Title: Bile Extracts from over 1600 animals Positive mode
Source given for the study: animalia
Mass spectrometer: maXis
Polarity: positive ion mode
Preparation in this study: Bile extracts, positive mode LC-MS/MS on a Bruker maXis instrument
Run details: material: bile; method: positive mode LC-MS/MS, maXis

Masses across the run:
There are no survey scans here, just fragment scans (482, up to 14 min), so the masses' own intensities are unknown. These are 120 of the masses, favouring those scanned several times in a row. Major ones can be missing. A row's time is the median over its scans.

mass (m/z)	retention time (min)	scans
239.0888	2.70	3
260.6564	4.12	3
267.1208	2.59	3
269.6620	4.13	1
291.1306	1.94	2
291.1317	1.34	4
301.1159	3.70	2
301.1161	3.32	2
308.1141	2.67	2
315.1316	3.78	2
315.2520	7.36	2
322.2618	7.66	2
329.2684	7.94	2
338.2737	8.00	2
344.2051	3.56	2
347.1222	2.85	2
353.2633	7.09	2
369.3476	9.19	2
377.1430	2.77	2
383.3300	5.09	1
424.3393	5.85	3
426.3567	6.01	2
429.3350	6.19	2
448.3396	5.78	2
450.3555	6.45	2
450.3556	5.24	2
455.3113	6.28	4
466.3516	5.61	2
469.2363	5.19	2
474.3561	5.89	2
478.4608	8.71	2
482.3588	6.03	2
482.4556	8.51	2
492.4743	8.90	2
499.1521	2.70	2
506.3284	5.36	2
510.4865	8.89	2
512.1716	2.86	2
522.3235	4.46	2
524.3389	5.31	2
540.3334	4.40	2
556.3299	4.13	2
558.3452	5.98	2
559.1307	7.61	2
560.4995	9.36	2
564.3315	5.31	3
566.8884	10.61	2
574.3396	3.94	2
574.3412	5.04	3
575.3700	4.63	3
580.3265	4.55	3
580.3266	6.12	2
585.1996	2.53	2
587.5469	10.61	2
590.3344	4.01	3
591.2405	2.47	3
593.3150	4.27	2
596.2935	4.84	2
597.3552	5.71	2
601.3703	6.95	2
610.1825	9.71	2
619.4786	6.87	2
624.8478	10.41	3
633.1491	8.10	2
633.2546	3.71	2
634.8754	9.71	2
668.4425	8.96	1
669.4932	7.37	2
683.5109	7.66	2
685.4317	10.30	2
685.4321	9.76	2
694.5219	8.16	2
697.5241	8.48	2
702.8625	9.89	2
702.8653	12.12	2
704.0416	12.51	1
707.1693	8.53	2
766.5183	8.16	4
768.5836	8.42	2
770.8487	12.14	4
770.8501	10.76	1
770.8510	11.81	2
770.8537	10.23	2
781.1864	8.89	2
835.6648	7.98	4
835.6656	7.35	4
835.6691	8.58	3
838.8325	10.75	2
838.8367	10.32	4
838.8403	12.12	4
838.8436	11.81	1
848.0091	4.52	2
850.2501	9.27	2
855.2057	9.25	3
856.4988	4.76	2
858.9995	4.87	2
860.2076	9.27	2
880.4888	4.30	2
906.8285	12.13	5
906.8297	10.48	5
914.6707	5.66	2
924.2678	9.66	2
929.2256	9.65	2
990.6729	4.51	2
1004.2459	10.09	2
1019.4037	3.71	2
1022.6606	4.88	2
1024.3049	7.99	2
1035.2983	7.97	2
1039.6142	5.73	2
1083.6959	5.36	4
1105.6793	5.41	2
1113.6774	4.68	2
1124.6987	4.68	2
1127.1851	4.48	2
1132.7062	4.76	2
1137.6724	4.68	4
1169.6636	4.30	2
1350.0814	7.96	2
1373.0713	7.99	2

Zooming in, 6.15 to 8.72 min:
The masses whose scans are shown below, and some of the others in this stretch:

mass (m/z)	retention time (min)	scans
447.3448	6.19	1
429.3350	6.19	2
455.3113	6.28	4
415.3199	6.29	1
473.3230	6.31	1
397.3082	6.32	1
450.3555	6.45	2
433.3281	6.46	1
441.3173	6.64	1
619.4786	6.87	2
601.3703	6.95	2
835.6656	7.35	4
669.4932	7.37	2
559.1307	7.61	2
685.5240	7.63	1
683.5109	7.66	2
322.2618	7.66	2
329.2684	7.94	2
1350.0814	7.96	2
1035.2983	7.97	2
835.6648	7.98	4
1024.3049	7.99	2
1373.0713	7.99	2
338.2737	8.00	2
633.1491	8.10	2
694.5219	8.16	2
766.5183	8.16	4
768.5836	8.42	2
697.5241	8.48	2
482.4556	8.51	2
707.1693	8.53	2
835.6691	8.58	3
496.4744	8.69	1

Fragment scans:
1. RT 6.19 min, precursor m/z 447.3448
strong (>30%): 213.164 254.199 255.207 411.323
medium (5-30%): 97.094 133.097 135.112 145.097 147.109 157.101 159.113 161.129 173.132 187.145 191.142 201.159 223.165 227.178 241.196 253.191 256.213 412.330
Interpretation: Ion formula C28H47O4+; adduct and structure open. Some main peaks are unassigned, so the spectrum may be mixed.

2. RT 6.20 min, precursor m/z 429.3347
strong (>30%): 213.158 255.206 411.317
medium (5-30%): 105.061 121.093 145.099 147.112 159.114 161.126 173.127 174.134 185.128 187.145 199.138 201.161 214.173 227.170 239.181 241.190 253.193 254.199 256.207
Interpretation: Ion formula C28H45O3+; adduct and structure open. Some main peaks are unassigned, so the spectrum may be mixed.

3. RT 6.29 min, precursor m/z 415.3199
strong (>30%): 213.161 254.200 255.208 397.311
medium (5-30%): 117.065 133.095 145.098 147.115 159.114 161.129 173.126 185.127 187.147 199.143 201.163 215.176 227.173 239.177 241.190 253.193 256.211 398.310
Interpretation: Ion formula C27H43O3+; adduct and structure open. Some main peaks are unassigned, so the spectrum may be mixed.

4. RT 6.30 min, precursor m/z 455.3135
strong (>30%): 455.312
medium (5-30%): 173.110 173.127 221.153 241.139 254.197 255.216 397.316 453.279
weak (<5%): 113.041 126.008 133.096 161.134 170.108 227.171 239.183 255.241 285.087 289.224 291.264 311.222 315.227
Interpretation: Ion formula C29H43O4+; adduct and structure open. This scan alone may not settle the call.

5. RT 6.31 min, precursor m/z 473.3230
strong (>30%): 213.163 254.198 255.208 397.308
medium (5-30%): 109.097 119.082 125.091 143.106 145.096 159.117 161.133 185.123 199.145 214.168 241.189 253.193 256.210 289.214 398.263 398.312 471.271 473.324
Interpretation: Likely trihydroxycholestanoic acid, CC(CCCC(C)C1CCC2C3C(O)CC4CC(O)CCC4(C)C3CC(O)C12C)C(=O)O or a close isomer (C27H46O5, [M+Na]+). Class: Steroids and steroid derivatives.
Ranked candidates for C27H46O5 [M+Na]+: trihydroxycholestanoic acid, CC(CCCC(C)C1CCC2C3C(O)CC4CC(O)CCC4(C)C3CC(O)C12C)C(=O)O 0.24; CC(CCCC(C)C1C(O)CC2C3C(O)CC4CC(O)CCC4(C)C3CCC21C)C(=O)O 0.12; something else 0.64
Peaks: 143.106 C8H15O2+; 159.117 C12H15+; 161.133 C12H17+; 473.324 C27H46NaO5+ precursor

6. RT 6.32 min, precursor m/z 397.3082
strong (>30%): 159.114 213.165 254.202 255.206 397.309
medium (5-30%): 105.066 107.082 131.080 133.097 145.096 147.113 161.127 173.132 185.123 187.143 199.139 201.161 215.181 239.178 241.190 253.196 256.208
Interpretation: Tentative composition C27H41O2+. Some main peaks are unassigned, so the spectrum may be mixed.

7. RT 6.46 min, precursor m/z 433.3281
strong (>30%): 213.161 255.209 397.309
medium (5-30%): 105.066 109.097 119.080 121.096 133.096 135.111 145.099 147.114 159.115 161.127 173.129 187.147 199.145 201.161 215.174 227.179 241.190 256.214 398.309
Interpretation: Ion formula C27H45O4+; adduct and structure open. This scan alone may not settle the call. Some main peaks are unassigned, so the spectrum may be mixed.

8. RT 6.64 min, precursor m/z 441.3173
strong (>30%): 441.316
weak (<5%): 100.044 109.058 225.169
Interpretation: Tentative composition C25H45O6+. This scan alone may not settle the call.

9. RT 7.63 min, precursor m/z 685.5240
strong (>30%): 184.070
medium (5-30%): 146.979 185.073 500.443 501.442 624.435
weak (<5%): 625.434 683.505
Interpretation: Ion formula C38H74N2O6P+; adduct and structure open.

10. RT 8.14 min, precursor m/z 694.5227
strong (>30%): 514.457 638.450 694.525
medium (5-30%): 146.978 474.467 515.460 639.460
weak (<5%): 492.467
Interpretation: Ion C38H73NNaO8+, likely [M+Na]+ of C38H73NO8; structure open.
Peaks: 514.457 C32H61NNaO2+; 694.525 C38H73NNaO8+ precursor

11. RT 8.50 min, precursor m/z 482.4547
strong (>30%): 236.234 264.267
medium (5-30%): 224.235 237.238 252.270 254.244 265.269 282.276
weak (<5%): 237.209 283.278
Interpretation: Cer 30:1;O2, C30H59NO3, [M+H]+; ceramide by its class-specific fragments. Sum composition; the individual chains are not resolved.
Peaks: 224.235 C15H30N+; 252.270 C17H34N+; 264.267 C18H34N+

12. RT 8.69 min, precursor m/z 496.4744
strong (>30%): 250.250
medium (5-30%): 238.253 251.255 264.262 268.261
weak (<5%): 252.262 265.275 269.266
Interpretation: A weak lead: Cer 31:1;O2, C31H61NO3, [M+H]+.
Peaks: 238.253 C16H32N+; 250.250 C17H32N+; 268.261 C17H34NO+

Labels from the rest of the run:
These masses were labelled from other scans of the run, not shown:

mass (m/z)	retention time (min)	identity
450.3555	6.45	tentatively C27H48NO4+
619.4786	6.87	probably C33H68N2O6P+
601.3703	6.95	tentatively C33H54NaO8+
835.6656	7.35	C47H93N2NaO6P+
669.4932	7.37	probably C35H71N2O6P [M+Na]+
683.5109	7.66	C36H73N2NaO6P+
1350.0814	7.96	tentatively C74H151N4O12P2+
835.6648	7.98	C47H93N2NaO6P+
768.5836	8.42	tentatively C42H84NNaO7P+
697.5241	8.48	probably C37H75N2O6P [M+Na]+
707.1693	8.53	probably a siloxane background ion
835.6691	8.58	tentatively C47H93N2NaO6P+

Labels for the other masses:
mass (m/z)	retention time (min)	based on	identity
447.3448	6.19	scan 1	probably C28H47O4+ (the spectrum may be mixed)
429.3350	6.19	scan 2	probably C28H45O3+ (the spectrum may be mixed)
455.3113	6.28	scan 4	probably C29H43O4+
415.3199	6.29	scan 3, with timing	probably [M+H-2H2O]+ of the molecule that gives 473.3230 (likely trihydroxycholestanoic acid or an isomer)
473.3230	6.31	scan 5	likely trihydroxycholestanoic acid or an isomer, C27H46O5 [M+Na]+
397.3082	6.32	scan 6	tentatively C27H41O2+ (the spectrum may be mixed)
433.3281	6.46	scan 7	probably C27H45O4+ (the spectrum may be mixed)
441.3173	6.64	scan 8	tentatively C25H45O6+
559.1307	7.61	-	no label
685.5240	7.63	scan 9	probably C38H74N2O6P+
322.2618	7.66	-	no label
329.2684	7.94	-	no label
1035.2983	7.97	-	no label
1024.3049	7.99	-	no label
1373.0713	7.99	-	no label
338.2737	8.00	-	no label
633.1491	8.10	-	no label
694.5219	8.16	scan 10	probably C38H73NO8 [M+Na]+
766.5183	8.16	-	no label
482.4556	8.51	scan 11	Cer 30:1;O2, C30H59NO3 [M+H]+
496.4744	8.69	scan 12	tentatively Cer 31:1;O2, C31H61NO3 [M+H]+

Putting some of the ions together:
- At 6.31 min, 2 masses probably come from one molecule, likely trihydroxycholestanoic acid or an isomer (C27H46O5): 473.3230 [M+Na]+ and 415.3199 [M+H-2H2O]+.